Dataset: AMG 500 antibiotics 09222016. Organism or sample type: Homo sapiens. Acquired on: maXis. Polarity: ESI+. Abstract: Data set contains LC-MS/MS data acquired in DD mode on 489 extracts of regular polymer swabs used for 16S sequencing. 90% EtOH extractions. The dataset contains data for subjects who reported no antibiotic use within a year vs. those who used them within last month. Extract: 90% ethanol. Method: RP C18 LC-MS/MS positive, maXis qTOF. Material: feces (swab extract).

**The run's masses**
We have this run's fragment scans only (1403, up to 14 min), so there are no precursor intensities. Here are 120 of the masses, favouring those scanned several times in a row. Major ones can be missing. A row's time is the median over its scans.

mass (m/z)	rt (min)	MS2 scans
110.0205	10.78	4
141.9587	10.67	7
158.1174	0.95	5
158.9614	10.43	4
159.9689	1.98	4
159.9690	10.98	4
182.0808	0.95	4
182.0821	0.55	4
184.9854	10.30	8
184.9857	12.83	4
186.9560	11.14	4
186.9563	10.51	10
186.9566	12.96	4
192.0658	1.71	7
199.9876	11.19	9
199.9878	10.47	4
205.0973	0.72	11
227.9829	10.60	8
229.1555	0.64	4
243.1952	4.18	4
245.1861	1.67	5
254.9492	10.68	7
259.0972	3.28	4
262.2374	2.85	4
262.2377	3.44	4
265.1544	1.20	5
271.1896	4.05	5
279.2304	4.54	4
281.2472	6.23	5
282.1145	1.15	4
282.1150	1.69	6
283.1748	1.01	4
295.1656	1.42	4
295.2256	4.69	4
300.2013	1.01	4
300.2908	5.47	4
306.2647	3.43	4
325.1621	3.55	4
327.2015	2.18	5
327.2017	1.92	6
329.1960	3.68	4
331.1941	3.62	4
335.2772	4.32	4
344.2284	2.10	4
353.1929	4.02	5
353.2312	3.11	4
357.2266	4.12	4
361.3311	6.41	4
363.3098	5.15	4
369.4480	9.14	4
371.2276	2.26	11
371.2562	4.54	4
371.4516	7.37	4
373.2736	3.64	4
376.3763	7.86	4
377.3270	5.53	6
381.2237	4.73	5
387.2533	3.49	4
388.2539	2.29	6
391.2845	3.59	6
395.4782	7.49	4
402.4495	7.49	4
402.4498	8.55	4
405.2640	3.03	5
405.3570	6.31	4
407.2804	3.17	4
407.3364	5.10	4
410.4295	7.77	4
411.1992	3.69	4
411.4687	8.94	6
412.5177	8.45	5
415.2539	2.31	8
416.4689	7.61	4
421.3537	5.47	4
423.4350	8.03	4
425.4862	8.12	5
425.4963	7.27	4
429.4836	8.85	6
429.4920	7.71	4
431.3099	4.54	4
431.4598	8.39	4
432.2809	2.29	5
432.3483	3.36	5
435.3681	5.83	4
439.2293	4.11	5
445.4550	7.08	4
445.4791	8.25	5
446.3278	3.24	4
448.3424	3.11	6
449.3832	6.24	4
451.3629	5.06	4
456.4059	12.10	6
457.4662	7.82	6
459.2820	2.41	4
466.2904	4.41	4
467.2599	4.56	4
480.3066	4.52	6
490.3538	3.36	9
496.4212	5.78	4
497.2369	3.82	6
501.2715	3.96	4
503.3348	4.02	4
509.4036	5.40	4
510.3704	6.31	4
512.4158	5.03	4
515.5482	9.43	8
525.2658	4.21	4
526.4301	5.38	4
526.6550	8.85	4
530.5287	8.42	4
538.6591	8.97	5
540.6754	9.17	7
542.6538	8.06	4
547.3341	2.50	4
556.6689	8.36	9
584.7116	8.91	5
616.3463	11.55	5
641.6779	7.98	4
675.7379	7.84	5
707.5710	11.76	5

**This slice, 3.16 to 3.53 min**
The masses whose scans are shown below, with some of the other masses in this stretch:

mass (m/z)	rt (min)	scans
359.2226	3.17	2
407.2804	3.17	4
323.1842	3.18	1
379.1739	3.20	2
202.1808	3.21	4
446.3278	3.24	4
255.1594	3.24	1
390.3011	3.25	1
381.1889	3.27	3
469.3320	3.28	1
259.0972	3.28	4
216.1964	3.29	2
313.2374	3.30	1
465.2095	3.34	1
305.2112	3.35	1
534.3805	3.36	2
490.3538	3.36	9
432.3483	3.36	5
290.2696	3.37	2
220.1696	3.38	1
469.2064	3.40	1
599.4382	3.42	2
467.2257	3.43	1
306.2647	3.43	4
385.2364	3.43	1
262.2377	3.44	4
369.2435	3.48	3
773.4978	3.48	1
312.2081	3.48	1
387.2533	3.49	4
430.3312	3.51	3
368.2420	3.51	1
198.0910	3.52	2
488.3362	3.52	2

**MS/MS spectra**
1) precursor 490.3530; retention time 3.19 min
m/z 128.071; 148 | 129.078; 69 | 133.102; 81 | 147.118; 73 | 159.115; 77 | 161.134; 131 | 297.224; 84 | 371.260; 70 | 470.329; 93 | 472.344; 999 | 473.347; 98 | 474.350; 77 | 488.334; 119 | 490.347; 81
Ion formula probably C29H48NO5+. (p = 0.86).
Annotated peaks:
  490.347: precursor
  472.344: C29H46NO4+ (H2O lost)
  371.260: C24H35O3+ (C5H13NO2 lost)
  133.102: C10H13+
  128.071: C6H10NO2+

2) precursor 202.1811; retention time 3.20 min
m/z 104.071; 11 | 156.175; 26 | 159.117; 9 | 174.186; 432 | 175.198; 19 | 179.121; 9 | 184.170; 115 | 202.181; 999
Likely formula C11H23NO2 ([M+H]+, ion C11H24NO2+). (p = 0.96).
Annotated peaks:
  202.181: precursor
  184.170: C11H22NO+ (H2O lost)
  174.186: C10H24NO+ (CO lost)
  156.175: C10H22N+ (CH2O2 lost)
Possible structures for C11H23NO2 [M+H]+ (probability):
  CCCCCCCCN(C=O)CCO (in silico) 0.18
  none of these 0.82

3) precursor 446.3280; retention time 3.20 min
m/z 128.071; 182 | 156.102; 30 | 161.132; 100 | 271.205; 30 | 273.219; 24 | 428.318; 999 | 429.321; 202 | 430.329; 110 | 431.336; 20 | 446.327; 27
The ion is C27H44NO4+. (p = 1.00). Likely class: Steroids and steroid derivatives.
Annotated peaks:
  446.327: precursor
  428.318: C27H42NO3+ (H2O lost)
  161.132: C12H17+
  128.071: C6H10NO2+

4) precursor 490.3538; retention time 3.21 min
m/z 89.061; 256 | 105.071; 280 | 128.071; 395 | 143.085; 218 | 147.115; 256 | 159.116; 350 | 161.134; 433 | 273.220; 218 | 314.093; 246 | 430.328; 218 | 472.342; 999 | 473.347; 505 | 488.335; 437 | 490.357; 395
Ion formula probably C29H48NO5+. (p = 0.83).
Annotated peaks:
  490.357: precursor
  472.342: C29H46NO4+ (H2O lost)
  430.328: C27H44NO3+ (C2H4O2 lost)
  273.220: C19H29O+
  161.134: C12H17+
  159.116: C12H15+
  143.085: C11H11+
  128.071: C6H10NO2+
  105.071: C8H9+

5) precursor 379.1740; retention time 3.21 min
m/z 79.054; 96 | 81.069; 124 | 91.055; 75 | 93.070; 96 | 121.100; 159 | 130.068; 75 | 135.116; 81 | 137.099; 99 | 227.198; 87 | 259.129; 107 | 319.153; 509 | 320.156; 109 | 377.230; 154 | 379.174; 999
Ion formula probably C20H27O7+.

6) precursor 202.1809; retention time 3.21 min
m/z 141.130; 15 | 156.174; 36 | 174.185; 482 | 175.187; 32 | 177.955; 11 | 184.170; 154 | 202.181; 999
Likely formula C11H23NO2 ([M+H]+, ion C11H24NO2+). (p = 0.97).
Annotated peaks:
  202.181: precursor
  184.170: C11H22NO+ (H2O lost)
  174.185: C10H24NO+ (CO lost)
  156.174: C10H22N+ (CH2O2 lost)
Possible structures for C11H23NO2 [M+H]+ (probability):
  CCCCCCCCN(C=O)CCO (in silico) 0.18
  none of these 0.82

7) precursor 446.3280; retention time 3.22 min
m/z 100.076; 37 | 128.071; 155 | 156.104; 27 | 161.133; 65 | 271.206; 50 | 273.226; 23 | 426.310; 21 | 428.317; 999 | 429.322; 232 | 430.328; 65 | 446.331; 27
The ion is C27H44NO4+. (p = 1.00). Likely class: Steroids and steroid derivatives.
Annotated peaks:
  446.331: precursor
  428.317: C27H42NO3+ (H2O lost)
  271.206: C19H27O+ (C8H17NO3 lost)
  161.133: C12H17+
  128.071: C6H10NO2+

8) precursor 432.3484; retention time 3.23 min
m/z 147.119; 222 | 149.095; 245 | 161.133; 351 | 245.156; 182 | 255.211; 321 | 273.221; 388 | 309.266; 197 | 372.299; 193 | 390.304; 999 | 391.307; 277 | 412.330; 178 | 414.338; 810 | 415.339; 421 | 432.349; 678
The ion is C27H46NO3+.

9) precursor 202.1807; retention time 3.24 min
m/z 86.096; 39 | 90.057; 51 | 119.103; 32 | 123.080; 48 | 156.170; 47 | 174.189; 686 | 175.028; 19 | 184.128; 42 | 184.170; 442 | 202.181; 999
The ion is C11H24NO2+. A better scan would help confirm this.

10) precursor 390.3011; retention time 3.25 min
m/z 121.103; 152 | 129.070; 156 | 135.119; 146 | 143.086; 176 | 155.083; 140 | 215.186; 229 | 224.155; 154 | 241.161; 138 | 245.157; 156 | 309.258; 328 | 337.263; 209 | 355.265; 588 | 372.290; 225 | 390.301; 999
Ion formula probably C24H40NO3+. (p = 0.86).
Annotated peaks:
  390.301: precursor
  372.290: C24H38NO2+ (H2O lost)
  355.265: C24H35O2+ (H2O + NH3 lost)
  309.258: C23H33+
  143.086: C11H11+
  129.070: C10H9+

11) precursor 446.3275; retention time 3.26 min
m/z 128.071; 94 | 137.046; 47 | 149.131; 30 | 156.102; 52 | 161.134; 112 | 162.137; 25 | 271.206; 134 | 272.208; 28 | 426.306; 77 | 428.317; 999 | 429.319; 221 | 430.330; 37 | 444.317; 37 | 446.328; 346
The ion is C27H44NO4+. (p = 1.00). Likely class: Steroids and steroid derivatives.
Annotated peaks:
  446.328: precursor
  428.317: C27H42NO3+ (H2O lost)
  271.206: C19H27O+ (C8H17NO3 lost)
  161.134: C12H17+
  156.102: C8H14NO2+
  128.071: C6H10NO2+

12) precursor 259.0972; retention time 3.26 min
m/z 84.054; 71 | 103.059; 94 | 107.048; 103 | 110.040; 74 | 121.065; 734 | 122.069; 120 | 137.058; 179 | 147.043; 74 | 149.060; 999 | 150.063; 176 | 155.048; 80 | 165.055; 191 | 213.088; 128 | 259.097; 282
The ion is C15H15O4+. A better scan would help confirm this. (p = 0.95).
Annotated peaks:
  259.097: precursor
  165.055: C9H9O3+ (C6H6O lost)
  155.048: C11H7O+ (C4H8O3 lost)
  149.060: C9H9O2+ (C6H6O2 lost)
  147.043: C9H7O2+ (C6H8O2 lost)
  121.065: C8H9O+ (C7H6O3 lost)
  107.048: C7H7O+ (C8H8O3 lost)

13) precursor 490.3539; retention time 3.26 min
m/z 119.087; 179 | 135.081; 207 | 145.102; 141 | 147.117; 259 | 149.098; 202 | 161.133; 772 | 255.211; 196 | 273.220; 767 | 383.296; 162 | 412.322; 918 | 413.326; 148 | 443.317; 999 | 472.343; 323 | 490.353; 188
The ion is C29H48NO5+. (p = 0.97). Likely class: Steroids and steroid derivatives.
Annotated peaks:
  490.353: precursor
  472.343: C29H46NO4+ (H2O lost)
  443.317: C28H43O4+ (CH5NO lost)
  412.322: C27H42NO2+ (C2H6O3 lost)
  383.296: C26H39O2+ (C3H9NO3 lost)
  273.220: C19H29O+
  255.211: C19H27+
  161.133: C12H17+
  147.117: C11H15+
  145.102: C11H13+
  135.081: C9H11O+
  119.087: C9H11+

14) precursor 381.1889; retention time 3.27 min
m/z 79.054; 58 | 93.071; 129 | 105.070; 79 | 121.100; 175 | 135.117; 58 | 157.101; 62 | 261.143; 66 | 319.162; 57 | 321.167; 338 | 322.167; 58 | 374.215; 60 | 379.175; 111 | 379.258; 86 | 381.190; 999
Ion formula probably C18H30NaO7+. A better scan would help confirm this. (p = 0.80).
Annotated peaks:
  381.190: precursor
  321.167: C16H26NaO5+ (C2H4O2 lost)
  157.101: C12H13+
  135.117: C10H15+
  105.070: C8H9+
  93.071: C7H9+
  79.054: C6H7+
Possible structures for C18H30O7 [M+Na]+ (probability):
  Methyl 7alpha-acetoxydeacetylbotryoloate, COC(=O)C1C(C)CC(O)C2C(C)(C)C(OC(C)=O)C(C)(CO)C12O 0.14
  none of these 0.86

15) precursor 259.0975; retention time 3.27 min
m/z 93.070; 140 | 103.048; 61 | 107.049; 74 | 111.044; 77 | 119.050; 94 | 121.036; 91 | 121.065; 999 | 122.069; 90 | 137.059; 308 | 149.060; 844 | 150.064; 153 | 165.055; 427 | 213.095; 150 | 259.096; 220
C15H14O4, seen as [M+H]+; assigned to O-Desmethylangolensin, CC(C(=O)c1ccc(O)cc1O)c1ccc(O)cc1. (p = 0.93). Likely class: Stilbenes.
Annotated peaks:
  259.096: precursor
  165.055: C9H9O3+ (C6H6O lost)
  149.060: C9H9O2+ (C6H6O2 lost)
  137.059: C8H9O2+ (C7H6O2 lost)
  121.065: C8H9O+ (C7H6O3 lost)
  119.050: C8H7O+ (C7H8O3 lost)
  111.044: C6H7O2+ (C9H8O2 lost)
  107.049: C7H7O+ (C8H8O3 lost)
  93.070: C7H9+ (C8H6O4 lost)
Possible structures for C15H14O4 [M+H]+ (probability):
  O-Desmethylangolensin, CC(C(=O)c1ccc(O)cc1O)c1ccc(O)cc1 0.93
  none of these 0.07

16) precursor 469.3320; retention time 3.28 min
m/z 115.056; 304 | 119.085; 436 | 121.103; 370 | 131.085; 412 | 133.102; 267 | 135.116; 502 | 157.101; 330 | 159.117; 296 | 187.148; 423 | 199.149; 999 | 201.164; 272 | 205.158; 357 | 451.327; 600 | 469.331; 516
The ion is C30H45O4+. (p = 0.99). Likely class: Prenol lipids.
Annotated peaks:
  469.331: precursor
  205.158: C14H21O+
  201.164: C15H21+
  199.149: C15H19+
  187.148: C14H19+
  159.117: C12H15+
  157.101: C12H13+
  135.116: C10H15+
  133.102: C10H13+
  131.085: C10H11+
  119.085: C9H11+

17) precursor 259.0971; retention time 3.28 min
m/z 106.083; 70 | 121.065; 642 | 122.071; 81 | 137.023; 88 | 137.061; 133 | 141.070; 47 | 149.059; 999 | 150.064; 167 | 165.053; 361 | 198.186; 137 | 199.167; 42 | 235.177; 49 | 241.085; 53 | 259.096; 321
C15H14O4, seen as [M+H]+; assigned to O-Desmethylangolensin, CC(C(=O)c1ccc(O)cc1O)c1ccc(O)cc1. (p = 0.93). Likely class: Stilbenes.
Annotated peaks:
  259.096: precursor
  241.085: C15H13O3+ (H2O lost)
  165.053: C9H9O3+ (C6H6O lost)
  149.059: C9H9O2+ (C6H6O2 lost)
  141.070: C11H9+ (C4H6O4 lost)
  137.061: C8H9O2+ (C7H6O2 lost)
  137.023: C7H5O3+ (C8H10O lost)
  121.065: C8H9O+ (C7H6O3 lost)
Possible structures for C15H14O4 [M+H]+ (probability):
  O-Desmethylangolensin, CC(C(=O)c1ccc(O)cc1O)c1ccc(O)cc1 0.93
  none of these 0.07

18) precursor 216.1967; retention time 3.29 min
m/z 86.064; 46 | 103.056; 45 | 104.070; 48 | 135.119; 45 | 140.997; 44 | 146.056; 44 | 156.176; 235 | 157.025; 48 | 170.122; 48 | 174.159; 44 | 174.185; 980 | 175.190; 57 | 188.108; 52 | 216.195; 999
Likely formula C12H25NO2 ([M+H]+, ion C12H26NO2+). A better scan would help confirm this. (p = 0.81).
Annotated peaks:
  216.195: precursor
  174.185: C10H24NO+ (C2H2O lost)
  104.070: C4H10NO2+ (C8H16 lost)
Possible structures for C12H25NO2 [M+H]+ (probability):
  CC(=O)NCCCCCCCCCCO (in silico) 0.12
  CCCCCCCCN(CCO)C(C)=O (in silico) 0.03
  none of these 0.85

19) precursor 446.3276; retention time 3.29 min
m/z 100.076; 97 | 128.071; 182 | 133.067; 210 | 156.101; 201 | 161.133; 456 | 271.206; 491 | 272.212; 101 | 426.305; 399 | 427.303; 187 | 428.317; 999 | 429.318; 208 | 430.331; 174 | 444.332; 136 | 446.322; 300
The ion is C27H44NO4+. (p = 1.00). Likely class: Steroids and steroid derivatives.
Annotated peaks:
  446.322: precursor
  428.317: C27H42NO3+ (H2O lost)
  271.206: C19H27O+ (C8H17NO3 lost)
  161.133: C12H17+
  156.101: C8H14NO2+
  128.071: C6H10NO2+
  100.076: C5H10NO+

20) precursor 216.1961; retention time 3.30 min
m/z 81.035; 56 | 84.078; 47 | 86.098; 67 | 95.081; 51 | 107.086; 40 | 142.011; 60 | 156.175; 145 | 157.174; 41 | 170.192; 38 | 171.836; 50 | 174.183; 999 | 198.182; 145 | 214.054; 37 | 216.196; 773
Ion formula probably C12H26NO2+. A better scan would help confirm this.

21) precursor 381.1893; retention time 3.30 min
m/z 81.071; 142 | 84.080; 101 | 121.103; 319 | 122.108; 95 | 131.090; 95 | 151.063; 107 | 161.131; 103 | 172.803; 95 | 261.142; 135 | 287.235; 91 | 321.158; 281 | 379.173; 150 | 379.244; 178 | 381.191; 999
By mass alone: 84.080 C5H10N+, 81.071 C6H9+.

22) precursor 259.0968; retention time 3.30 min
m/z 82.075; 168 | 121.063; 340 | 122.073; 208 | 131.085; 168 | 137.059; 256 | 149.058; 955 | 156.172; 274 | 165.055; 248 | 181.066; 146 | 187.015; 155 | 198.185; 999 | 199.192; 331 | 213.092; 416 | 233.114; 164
Likely formula C15H14O4 ([M+H]+, ion C15H15O4+).

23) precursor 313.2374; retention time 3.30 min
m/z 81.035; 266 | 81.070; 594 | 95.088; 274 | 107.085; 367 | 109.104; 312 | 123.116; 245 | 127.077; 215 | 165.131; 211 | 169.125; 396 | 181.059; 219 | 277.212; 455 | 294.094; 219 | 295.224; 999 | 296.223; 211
By mass alone: 107.085 C8H11+, 81.070 C6H9+.

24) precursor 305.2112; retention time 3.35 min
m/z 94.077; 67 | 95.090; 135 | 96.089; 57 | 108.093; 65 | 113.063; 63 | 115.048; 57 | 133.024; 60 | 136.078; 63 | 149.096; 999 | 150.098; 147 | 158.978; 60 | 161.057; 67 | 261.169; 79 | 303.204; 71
Likely formula C19H28O3 ([M+H]+, ion C19H29O3+). (p = 0.80).
Annotated peaks:
  149.096: C10H13O+ (C9H16O2 lost)

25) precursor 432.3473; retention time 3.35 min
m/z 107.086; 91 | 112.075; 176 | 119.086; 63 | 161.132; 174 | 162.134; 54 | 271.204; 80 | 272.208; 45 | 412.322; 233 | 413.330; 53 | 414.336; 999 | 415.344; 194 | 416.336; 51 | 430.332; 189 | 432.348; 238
Likely formula C27H45NO3 ([M+H]+, ion C27H46NO3+). (p = 0.92). Likely class: Steroids and steroid derivatives.
Annotated peaks:
  432.348: precursor
  414.336: C27H44NO2+ (H2O lost)
  271.204: C19H27O+ (C8H19NO2 lost)
  161.132: C12H17+
  119.086: C9H11+
  112.075: C6H10NO+
  107.086: C8H11+
Possible structures for C27H45NO3 [M+H]+ (probability):
  CC1CNC2C(C)C3C(CC4C5CCC6CC(O)CCC6(C)C5CCC43C)OC2(O)C1 0.11
  CC1CNC2(CC1O)OC1CC3C4CCC5CC(O)CCC5(C)C4CCC3(C)C1C2C 0.06
  Peimine, CC1CCC2N(C1)CC1C3CC4C(CC(O)C5CC(O)CCC54C)C3CCC1C2(C)O 0.04
  none of these 0.79

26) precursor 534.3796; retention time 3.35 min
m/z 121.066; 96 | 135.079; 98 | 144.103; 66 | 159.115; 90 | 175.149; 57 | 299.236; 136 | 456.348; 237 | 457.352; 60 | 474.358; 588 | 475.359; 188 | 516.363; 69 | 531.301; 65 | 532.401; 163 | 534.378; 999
Ion formula probably C31H52NO6+. (p = 0.86).
Annotated peaks:
  534.378: precursor
  474.358: C29H48NO4+ (C2H4O2 lost)
  456.348: C29H46NO3+ (C2H6O3 lost)
  299.236: C21H31O+
  175.149: C13H19+
  159.115: C12H15+

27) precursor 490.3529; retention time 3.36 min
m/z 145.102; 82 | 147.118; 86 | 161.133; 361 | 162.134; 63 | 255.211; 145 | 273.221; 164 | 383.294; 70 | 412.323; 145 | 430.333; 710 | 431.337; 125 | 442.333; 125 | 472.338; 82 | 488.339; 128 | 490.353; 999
The ion is C29H48NO5+. (p = 1.00). Likely class: Steroids and steroid derivatives.
Annotated peaks:
  490.353: precursor
  472.338: C29H46NO4+ (H2O lost)
  442.333: C28H44NO3+ (CH4O2 lost)
  430.333: C27H44NO3+ (C2H4O2 lost)
  412.323: C27H42NO2+ (C2H6O3 lost)
  383.294: C26H39O2+ (C3H9NO3 lost)
  273.221: C19H29O+
  255.211: C19H27+
  161.133: C12H17+
  147.118: C11H15+
  145.102: C11H13+

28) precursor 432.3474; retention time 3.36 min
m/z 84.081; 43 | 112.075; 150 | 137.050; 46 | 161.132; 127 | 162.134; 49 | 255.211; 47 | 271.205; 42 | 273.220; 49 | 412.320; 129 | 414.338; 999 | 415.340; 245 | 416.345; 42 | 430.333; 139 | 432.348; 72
Tentatively CC1CNC2C(C)C3C(CC4C5CCC6CC(O)CCC6(C)C5CCC43C)OC2(O)C1 or a related isomer (C27H45NO3, [M+H]+). (p = 0.50). Likely class: Steroids and steroid derivatives.
Annotated peaks:
  432.348: precursor
  414.338: C27H44NO2+ (H2O lost)
  273.220: C19H29O+ (C8H17NO2 lost)
  271.205: C19H27O+ (C8H19NO2 lost)
  255.211: C19H27+ (C8H19NO3 lost)
  161.132: C12H17+
  112.075: C6H10NO+
  84.081: C5H10N+
Possible structures for C27H45NO3 [M+H]+ (probability):
  CC1CNC2C(C)C3C(CC4C5CCC6CC(O)CCC6(C)C5CCC43C)OC2(O)C1 0.35
  CC1CNC2(CC1O)OC1CC3C4CCC5CC(O)CCC5(C)C4CCC3(C)C1C2C 0.06
  Peimine, CC1CCC2N(C1)CC1C3CC4C(CC(O)C5CC(O)CCC54C)C3CCC1C2(C)O 0.03
  none of these 0.56

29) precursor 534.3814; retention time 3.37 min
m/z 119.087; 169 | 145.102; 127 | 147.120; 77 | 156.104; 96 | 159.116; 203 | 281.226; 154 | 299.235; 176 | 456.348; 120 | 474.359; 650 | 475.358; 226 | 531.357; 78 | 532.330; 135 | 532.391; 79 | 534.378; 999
Ion formula probably C31H52NO6+. A better scan would help confirm this. (p = 0.84).
Annotated peaks:
  534.378: precursor
  474.359: C29H48NO4+ (C2H4O2 lost)
  456.348: C29H46NO3+ (C2H6O3 lost)
  299.235: C21H31O+
  281.226: C21H29+
  159.116: C12H15+
  145.102: C11H13+
  119.087: C9H11+

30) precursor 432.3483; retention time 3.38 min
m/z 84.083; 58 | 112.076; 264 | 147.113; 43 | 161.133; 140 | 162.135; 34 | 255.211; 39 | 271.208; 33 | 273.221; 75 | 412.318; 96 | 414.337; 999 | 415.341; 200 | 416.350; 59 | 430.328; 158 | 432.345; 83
Tentatively CC1CNC2C(C)C3C(CC4C5CCC6CC(O)CCC6(C)C5CCC43C)OC2(O)C1 or a related isomer (C27H45NO3, [M+H]+). (p = 0.51). Likely class: Steroids and steroid derivatives.
Annotated peaks:
  432.345: precursor
  414.337: C27H44NO2+ (H2O lost)
  273.221: C19H29O+ (C8H17NO2 lost)
  161.133: C12H17+
  112.076: C6H10NO+
Possible structures for C27H45NO3 [M+H]+ (probability):
  CC1CNC2C(C)C3C(CC4C5CCC6CC(O)CCC6(C)C5CCC43C)OC2(O)C1 0.35
  CC1CNC2(CC1O)OC1CC3C4CCC5CC(O)CCC5(C)C4CCC3(C)C1C2C 0.06
  Peimine, CC1CCC2N(C1)CC1C3CC4C(CC(O)C5CC(O)CCC54C)C3CCC1C2(C)O 0.03
  none of these 0.56

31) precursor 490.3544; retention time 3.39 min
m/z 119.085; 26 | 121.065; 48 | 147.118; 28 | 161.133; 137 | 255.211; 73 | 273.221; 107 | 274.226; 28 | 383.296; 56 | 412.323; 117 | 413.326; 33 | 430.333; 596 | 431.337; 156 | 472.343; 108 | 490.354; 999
Likely formula C29H47NO5 ([M+H]+, ion C29H48NO5+). (p = 0.94). Likely class: Steroids and steroid derivatives.
Annotated peaks:
  490.354: precursor
  472.343: C29H46NO4+ (H2O lost)
  430.333: C27H44NO3+ (C2H4O2 lost)
  412.323: C27H42NO2+ (C2H6O3 lost)
  383.296: C26H39O2+ (C3H9NO3 lost)
  273.221: C19H29O+
  255.211: C19H27+
  161.133: C12H17+
  121.065: C8H9O+
  119.085: C9H11+
Possible structures for C29H47NO5 [M+H]+ (probability):
  CC(=O)OC1CC(CO)CNC12OC1CC3C4CCC5CC(O)CCC5(C)C4CCC3(C)C1C2C (in silico) 0.15
  CC(=O)OC1CCC2(C)C(CCC3C2CCC2(C)C3CC3OC4(NCC(CO)CC4O)C(C)C32)C1 (in silico) 0.03
  none of these 0.82

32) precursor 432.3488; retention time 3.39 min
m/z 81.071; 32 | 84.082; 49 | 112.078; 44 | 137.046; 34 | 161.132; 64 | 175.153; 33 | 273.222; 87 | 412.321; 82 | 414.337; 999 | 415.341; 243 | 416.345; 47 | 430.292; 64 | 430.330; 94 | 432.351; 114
Tentatively CC1CNC2C(C)C3C(CC4C5CCC6CC(O)CCC6(C)C5CCC43C)OC2(O)C1 or a related isomer (C27H45NO3, [M+H]+). (p = 0.50). Likely class: Steroids and steroid derivatives.
Annotated peaks:
  432.351: precursor
  414.337: C27H44NO2+ (H2O lost)
  273.222: C19H29O+ (C8H17NO2 lost)
  161.132: C12H17+
Possible structures for C27H45NO3 [M+H]+ (probability):
  CC1CNC2C(C)C3C(CC4C5CCC6CC(O)CCC6(C)C5CCC43C)OC2(O)C1 0.35
  CC1CNC2(CC1O)OC1CC3C4CCC5CC(O)CCC5(C)C4CCC3(C)C1C2C 0.06
  Peimine, CC1CCC2N(C1)CC1C3CC4C(CC(O)C5CC(O)CCC54C)C3CCC1C2(C)O 0.03
  none of these 0.56

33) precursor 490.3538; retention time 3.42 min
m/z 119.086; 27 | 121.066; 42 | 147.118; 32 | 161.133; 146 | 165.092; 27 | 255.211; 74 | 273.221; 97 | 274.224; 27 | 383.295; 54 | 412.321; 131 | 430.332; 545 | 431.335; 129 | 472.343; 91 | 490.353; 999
Likely formula C29H47NO5 ([M+H]+, ion C29H48NO5+). (p = 0.93). Likely class: Steroids and steroid derivatives.
Annotated peaks:
  490.353: precursor
  472.343: C29H46NO4+ (H2O lost)
  430.332: C27H44NO3+ (C2H4O2 lost)
  412.321: C27H42NO2+ (C2H6O3 lost)
  383.295: C26H39O2+ (C3H9NO3 lost)
  273.221: C19H29O+
  255.211: C19H27+
  165.092: C10H13O2+
  161.133: C12H17+
  121.066: C8H9O+
  119.086: C9H11+
Possible structures for C29H47NO5 [M+H]+ (probability):
  CC(=O)OC1CC(CO)CNC12OC1CC3C4CCC5CC(O)CCC5(C)C4CCC3(C)C1C2C (in silico) 0.15
  CC(=O)OC1CCC2(C)C(CCC3C2CCC2(C)C3CC3OC4(NCC(CO)CC4O)C(C)C32)C1 (in silico) 0.03
  none of these 0.82

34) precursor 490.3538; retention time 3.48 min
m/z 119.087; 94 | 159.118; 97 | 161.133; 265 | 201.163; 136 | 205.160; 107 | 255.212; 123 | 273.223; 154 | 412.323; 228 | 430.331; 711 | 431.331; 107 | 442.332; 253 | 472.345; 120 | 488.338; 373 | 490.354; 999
The ion is C29H48NO5+. (p = 0.95). Likely class: Steroids and steroid derivatives.
Annotated peaks:
  490.354: precursor
  472.345: C29H46NO4+ (H2O lost)
  442.332: C28H44NO3+ (CH4O2 lost)
  430.331: C27H44NO3+ (C2H4O2 lost)
  412.323: C27H42NO2+ (C2H6O3 lost)
  273.223: C19H29O+
  255.212: C19H27+
  205.160: C14H21O+
  201.163: C15H21+
  161.133: C12H17+
  159.118: C12H15+

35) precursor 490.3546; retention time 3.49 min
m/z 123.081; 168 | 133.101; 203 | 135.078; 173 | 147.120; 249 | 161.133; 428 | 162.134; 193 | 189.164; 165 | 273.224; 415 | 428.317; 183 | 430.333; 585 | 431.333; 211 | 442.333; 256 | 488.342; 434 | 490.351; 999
Ion formula probably C29H48NO5+. (p = 0.61).
Annotated peaks:
  490.351: precursor
  442.333: C28H44NO3+ (CH4O2 lost)
  430.333: C27H44NO3+ (C2H4O2 lost)
  428.317: C27H42NO3+ (C2H6O2 lost)
  189.164: C14H21+
  161.133: C12H17+
  133.101: C10H13+
  123.081: C8H11O+

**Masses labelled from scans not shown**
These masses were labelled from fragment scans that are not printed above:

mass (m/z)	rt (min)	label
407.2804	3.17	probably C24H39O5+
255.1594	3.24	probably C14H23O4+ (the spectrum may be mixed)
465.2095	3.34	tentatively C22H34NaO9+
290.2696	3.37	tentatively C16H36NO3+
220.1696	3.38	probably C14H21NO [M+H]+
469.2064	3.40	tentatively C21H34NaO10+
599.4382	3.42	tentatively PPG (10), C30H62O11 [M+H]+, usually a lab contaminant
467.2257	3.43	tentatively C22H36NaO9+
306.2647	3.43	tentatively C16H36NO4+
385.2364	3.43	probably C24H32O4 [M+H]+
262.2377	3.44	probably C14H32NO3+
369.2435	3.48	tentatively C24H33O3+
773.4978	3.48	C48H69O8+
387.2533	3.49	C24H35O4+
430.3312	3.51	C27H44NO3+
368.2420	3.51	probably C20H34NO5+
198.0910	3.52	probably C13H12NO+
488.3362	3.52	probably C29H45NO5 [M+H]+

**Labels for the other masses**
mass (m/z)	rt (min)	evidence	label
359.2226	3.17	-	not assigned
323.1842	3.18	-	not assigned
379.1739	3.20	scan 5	tentatively C20H27O7+
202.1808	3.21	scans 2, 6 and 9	probably C11H23NO2 [M+H]+
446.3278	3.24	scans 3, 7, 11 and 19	C27H44NO4+
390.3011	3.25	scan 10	tentatively C24H40NO3+
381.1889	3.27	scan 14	tentatively C18H30NaO7+
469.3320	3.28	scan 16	C30H45O4+
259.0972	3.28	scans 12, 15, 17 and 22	O-Desmethylangolensin, C15H14O4 [M+H]+
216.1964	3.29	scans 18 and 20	probably C12H25NO2 [M+H]+
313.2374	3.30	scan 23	not assigned
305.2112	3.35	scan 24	probably C19H28O3 [M+H]+
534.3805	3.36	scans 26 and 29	tentatively C31H52NO6+
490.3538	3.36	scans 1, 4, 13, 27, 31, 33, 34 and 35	probably C29H47NO5 [M+H]+
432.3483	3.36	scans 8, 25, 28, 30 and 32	tentatively CC1CNC2C(C)C3C(CC4C5CCC6CC(O)CCC6(C)C5CCC43C)OC2(O)C1 or an isomer, C27H45NO3 [M+H]+
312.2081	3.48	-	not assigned